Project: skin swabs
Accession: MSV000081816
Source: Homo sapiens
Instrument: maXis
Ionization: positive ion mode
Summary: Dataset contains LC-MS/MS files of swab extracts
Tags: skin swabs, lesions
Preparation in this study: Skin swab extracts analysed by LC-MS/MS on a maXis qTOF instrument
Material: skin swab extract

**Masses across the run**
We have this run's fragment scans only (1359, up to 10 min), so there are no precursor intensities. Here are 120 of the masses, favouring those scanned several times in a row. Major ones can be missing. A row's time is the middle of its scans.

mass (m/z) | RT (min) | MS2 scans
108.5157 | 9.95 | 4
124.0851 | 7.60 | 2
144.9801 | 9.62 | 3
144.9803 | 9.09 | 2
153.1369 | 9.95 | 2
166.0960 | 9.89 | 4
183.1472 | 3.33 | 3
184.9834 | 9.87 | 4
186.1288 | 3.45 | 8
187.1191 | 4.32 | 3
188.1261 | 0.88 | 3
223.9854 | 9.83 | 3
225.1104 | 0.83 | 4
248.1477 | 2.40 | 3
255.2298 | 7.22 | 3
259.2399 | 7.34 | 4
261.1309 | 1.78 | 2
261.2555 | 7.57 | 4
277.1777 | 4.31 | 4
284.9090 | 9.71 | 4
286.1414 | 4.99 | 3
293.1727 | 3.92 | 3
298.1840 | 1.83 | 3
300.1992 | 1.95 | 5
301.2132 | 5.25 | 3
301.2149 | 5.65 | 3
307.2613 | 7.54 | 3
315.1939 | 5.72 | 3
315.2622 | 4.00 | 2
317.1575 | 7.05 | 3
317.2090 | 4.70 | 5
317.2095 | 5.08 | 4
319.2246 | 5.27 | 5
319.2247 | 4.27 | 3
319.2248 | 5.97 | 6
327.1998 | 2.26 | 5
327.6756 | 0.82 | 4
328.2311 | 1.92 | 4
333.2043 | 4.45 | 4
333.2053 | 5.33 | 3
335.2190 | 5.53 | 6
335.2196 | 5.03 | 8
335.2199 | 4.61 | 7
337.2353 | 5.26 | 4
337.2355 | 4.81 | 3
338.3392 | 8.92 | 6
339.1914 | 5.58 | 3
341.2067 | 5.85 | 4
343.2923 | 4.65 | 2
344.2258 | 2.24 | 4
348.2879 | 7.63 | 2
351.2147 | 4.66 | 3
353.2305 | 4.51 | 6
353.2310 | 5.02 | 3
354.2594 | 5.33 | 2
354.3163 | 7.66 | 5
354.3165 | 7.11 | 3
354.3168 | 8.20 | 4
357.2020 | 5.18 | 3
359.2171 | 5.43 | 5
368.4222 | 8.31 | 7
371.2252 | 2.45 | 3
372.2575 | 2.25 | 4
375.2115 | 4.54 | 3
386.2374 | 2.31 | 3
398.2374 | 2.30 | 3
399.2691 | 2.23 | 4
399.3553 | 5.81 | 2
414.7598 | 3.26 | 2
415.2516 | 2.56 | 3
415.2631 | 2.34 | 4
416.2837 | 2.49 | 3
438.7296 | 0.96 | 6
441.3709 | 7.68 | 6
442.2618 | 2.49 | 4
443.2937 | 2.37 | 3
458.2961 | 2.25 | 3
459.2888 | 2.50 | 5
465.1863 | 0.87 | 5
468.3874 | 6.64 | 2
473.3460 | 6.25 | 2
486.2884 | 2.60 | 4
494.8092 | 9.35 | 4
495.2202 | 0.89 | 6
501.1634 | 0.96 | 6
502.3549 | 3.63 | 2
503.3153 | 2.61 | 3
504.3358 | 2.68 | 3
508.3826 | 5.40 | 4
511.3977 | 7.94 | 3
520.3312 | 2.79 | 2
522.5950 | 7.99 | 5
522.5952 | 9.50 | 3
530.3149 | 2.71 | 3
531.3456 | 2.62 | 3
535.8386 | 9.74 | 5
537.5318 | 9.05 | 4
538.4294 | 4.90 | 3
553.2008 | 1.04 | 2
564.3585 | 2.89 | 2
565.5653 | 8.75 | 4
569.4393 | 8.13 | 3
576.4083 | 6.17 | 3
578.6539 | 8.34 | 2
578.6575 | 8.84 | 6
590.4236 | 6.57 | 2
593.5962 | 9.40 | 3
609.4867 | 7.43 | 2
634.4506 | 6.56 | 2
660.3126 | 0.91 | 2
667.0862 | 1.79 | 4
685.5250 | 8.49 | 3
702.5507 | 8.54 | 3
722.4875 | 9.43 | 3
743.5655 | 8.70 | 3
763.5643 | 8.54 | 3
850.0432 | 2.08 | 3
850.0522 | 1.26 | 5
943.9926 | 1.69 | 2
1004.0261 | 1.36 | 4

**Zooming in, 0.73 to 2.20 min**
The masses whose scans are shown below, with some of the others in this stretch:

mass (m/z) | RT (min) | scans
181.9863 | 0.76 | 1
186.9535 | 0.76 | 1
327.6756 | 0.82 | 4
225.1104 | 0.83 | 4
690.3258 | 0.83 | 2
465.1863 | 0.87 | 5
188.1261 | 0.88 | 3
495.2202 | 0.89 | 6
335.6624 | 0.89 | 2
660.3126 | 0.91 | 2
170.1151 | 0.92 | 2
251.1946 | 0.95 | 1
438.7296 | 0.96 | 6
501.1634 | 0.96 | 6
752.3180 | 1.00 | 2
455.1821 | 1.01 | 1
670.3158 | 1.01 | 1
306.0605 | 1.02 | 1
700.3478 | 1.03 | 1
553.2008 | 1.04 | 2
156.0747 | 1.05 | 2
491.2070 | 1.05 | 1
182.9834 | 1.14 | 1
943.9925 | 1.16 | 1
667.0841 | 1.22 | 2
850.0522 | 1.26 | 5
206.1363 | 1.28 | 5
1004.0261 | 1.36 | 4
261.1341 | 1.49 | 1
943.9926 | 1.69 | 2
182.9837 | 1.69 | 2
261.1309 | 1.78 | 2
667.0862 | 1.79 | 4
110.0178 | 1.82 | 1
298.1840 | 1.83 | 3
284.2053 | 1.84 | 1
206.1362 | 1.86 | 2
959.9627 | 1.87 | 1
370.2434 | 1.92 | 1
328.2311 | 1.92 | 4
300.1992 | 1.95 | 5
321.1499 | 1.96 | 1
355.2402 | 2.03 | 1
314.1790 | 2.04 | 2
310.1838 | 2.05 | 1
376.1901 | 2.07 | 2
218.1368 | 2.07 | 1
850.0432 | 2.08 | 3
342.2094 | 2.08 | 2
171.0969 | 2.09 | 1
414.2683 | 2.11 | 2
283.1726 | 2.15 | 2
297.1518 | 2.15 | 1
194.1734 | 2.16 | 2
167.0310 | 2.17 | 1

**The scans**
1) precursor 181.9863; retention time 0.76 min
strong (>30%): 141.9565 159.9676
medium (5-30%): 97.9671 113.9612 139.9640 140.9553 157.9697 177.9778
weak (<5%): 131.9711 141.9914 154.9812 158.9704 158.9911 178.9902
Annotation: Likely inorganic or metal-containing ion.

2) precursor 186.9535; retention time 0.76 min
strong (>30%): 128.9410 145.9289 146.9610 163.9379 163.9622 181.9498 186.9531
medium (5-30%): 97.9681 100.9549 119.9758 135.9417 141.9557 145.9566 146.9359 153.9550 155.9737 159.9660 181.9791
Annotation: Likely inorganic or metal-containing ion. A better scan would help confirm this.

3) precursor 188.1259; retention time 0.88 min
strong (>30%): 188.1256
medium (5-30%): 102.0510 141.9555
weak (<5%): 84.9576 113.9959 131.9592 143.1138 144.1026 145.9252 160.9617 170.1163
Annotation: Best ion formula, uncertain: C9H18NO3+. A better scan would help confirm this.

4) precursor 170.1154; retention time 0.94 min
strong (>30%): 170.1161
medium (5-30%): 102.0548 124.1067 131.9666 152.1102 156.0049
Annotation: Best ion formula, uncertain: C9H16NO2+. A better scan would help confirm this.

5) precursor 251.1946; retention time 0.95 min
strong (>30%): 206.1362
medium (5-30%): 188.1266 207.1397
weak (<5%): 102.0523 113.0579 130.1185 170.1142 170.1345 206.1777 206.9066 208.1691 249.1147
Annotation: Precursor loses C2H7N to 206.1362. Ranked ion formulas (unconfirmed): C11H27N2O4+, score 0.13.

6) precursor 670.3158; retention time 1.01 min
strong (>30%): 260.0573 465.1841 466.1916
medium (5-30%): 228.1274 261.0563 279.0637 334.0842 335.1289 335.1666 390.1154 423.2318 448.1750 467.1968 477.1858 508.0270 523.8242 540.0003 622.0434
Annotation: Ranked ion formulas (unconfirmed): C43H44NO6+, score 0.12.

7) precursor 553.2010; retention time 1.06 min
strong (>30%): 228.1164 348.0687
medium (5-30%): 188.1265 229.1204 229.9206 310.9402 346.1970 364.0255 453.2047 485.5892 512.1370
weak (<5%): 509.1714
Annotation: Ranked ion formulas (unconfirmed): C17H37N4O14S+, score 0.12.

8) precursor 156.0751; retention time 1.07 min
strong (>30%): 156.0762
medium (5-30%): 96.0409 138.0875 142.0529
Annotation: Best ion formula, uncertain: C6H10N3O2+. A better scan would help confirm this.

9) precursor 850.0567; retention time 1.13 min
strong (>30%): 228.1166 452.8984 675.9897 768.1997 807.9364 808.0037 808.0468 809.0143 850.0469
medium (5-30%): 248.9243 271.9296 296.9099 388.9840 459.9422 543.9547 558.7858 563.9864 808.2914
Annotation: Precursor loses C2H2O to 808.0468, C3H6 to 808.0037.

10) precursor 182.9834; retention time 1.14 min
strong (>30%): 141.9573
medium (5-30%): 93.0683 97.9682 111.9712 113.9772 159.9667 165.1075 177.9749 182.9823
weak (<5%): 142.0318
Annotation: Likely inorganic or metal-containing ion.

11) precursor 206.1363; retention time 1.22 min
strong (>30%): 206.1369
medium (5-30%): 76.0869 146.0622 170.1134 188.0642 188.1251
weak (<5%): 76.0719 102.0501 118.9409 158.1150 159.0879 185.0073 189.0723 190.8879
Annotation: Best ion formula, uncertain: C9H20NO4+. A better scan would help confirm this.

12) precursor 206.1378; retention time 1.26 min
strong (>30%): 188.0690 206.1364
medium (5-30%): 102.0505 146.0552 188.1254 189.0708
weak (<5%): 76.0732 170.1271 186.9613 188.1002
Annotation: Ion formula C9H20NO4+; adduct and structure open. A better scan would help confirm this.

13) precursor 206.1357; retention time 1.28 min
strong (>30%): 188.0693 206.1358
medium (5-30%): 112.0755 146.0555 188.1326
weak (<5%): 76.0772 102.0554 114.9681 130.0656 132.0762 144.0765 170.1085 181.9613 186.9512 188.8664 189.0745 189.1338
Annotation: Best ion formula, uncertain: C9H20NO4+.

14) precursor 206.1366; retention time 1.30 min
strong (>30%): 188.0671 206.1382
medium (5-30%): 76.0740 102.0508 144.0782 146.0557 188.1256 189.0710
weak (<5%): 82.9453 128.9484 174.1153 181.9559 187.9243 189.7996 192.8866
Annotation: Best ion formula, uncertain: C9H20NO4+.

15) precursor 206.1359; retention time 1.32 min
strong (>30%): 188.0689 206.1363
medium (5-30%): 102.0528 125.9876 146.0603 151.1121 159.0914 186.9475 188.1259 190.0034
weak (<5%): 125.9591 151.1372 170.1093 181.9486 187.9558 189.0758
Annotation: Best ion formula, uncertain: C9H20NO4+.

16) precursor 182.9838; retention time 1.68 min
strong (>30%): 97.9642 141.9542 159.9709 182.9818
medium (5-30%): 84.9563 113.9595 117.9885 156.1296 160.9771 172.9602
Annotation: Likely inorganic or metal-containing ion.

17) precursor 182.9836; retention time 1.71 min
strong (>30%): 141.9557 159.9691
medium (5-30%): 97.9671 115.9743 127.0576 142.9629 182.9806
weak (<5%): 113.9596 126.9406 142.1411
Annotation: Likely inorganic or metal-containing ion.

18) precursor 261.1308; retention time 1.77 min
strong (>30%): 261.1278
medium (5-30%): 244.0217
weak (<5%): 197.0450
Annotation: Best ion formula, uncertain: C10H22NaO6+. This ion alone may not settle the call.

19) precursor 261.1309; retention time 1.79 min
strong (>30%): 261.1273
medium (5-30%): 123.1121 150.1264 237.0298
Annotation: Best ion formula, uncertain: C10H22NaO6+. This ion alone may not settle the call.

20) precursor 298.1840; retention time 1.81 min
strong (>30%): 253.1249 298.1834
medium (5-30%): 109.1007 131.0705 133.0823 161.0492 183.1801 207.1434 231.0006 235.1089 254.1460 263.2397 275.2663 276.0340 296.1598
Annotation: Precursor loses C2H7N to 253.1249. Ranked ion formulas (unconfirmed): C16H28NO2S+, score 0.13.

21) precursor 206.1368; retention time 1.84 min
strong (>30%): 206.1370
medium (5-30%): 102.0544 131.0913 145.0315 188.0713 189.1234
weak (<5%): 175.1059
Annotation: Ion formula C9H20NO4+; adduct and structure open. A better scan would help confirm this.

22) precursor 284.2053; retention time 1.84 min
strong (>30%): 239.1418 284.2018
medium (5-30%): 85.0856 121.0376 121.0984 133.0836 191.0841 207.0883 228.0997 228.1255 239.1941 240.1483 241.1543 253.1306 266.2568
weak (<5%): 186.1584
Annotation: Ion formula C12H30NO6+; adduct and structure open. A better scan would help confirm this. Some main peaks are unassigned, so the spectrum may be mixed.

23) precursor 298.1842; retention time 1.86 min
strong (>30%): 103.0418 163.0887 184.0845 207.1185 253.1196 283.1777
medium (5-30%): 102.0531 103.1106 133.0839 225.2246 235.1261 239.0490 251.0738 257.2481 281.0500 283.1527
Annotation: Precursor loses C3H9NO2 to 207.1185. Small ions: 103.1106 C6H15O+, 102.0531 C4H8NO2+.

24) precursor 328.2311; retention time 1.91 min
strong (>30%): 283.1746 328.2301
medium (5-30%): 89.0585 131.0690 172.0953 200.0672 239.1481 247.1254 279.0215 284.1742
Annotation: Precursor loses C2H7N to 283.1746. Small ions: 89.0585 C4H9O2+. Often a marker: 89.0585 (polyethylene glycol unit); isomers are possible. Ranked ion formulas (unconfirmed): C18H34NO2S+, score 0.12.

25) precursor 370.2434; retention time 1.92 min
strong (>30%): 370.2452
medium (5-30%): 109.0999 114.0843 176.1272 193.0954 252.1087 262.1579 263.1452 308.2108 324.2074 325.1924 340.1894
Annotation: Best ion formula, uncertain: C16H36NO8+. A better scan would help confirm this. Some main peaks are unassigned, so the spectrum may be mixed.

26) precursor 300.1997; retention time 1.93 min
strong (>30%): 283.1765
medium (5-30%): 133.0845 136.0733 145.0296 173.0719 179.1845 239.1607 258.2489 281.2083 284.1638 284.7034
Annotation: Best ion formula, uncertain: C12H30NO7+. This ion alone may not settle the call.
Annotated peaks: 133.0845 C6H13O3+; 283.1765 C12H27O7+ (loss of NH3)

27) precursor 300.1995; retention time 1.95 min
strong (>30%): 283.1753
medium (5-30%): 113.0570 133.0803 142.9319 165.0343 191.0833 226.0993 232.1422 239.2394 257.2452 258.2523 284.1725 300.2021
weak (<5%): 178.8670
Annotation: Best ion formula, uncertain: C12H30NO7+. This ion alone may not settle the call.
Annotated peaks: 283.1753 C12H27O7+ (loss of NH3); 284.1725 C11H26NO7+ (loss of CH4); 300.2021 precursor

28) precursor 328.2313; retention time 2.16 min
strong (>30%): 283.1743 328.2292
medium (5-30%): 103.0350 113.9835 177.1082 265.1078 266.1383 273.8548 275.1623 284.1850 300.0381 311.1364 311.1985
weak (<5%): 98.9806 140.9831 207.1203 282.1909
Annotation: [M+NH4]+ of C14H30O7; best candidate, uncertain: CCOCCOCCOCCOCCOCCOCCO. A better scan would help confirm this.
Annotated peaks: 283.1743 C12H27O7+ (loss of C2H7N); 328.2292 precursor
Candidates for C14H30O7 [M+NH4]+, with the chance of each: CCOCCOCCOCCOCCOCCOCCO: 56%; not listed: 44%

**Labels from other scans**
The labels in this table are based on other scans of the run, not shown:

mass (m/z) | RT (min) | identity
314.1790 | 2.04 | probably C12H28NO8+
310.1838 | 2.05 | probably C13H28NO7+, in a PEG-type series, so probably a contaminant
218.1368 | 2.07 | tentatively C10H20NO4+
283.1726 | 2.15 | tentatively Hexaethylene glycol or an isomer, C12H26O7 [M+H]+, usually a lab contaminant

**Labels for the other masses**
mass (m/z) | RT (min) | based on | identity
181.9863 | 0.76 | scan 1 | probably an inorganic or metal-containing ion
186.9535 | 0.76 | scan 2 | probably an inorganic or metal-containing ion
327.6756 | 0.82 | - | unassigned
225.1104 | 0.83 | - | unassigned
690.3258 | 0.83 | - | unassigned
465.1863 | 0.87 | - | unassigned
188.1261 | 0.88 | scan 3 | tentatively C9H18NO3+
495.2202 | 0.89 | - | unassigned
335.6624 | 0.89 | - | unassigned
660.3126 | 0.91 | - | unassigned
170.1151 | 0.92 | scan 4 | tentatively C9H16NO2+
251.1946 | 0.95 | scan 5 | unassigned
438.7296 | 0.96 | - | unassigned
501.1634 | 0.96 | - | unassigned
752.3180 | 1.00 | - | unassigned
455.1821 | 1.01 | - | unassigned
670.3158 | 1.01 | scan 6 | unassigned
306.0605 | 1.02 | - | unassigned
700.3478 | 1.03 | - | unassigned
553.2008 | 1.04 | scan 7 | unassigned
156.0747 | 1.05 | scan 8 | tentatively C6H10N3O2+
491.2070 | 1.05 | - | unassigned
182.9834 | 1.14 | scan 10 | probably an inorganic or metal-containing ion
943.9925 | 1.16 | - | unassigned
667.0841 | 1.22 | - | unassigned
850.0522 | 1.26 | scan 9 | unassigned
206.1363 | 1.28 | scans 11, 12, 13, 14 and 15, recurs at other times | tentatively C9H20NO4+ (perhaps background, or a peak's tail)
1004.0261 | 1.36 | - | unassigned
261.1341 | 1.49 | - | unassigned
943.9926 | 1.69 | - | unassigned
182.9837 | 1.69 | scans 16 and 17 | probably an inorganic or metal-containing ion
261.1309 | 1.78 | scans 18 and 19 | tentatively C10H22NaO6+
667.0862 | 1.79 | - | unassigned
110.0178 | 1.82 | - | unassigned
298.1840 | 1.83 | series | probably a PEG-type polymer or detergent, one of a series 44.026 Da apart in neutral mass
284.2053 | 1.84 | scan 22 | probably C12H30NO6+ (the spectrum may be mixed), in a PEG-type series, so probably a contaminant
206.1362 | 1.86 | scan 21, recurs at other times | probably C9H20NO4+ (perhaps background, or a peak's tail)
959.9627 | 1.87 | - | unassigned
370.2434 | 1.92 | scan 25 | tentatively C16H36NO8+ (the spectrum may be mixed)
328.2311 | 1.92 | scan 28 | tentatively CCOCCOCCOCCOCCOCCOCCO, C14H30O7 [M+NH4]+, usually a lab contaminant
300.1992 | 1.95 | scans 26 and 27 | tentatively C12H30NO7+
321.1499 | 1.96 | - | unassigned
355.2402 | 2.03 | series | probably a PEG-type polymer or detergent, one of a series 44.026 Da apart in neutral mass
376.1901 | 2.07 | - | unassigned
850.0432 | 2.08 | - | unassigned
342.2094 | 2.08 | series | probably a PEG-type polymer or detergent, one of a series 44.026 Da apart in neutral mass
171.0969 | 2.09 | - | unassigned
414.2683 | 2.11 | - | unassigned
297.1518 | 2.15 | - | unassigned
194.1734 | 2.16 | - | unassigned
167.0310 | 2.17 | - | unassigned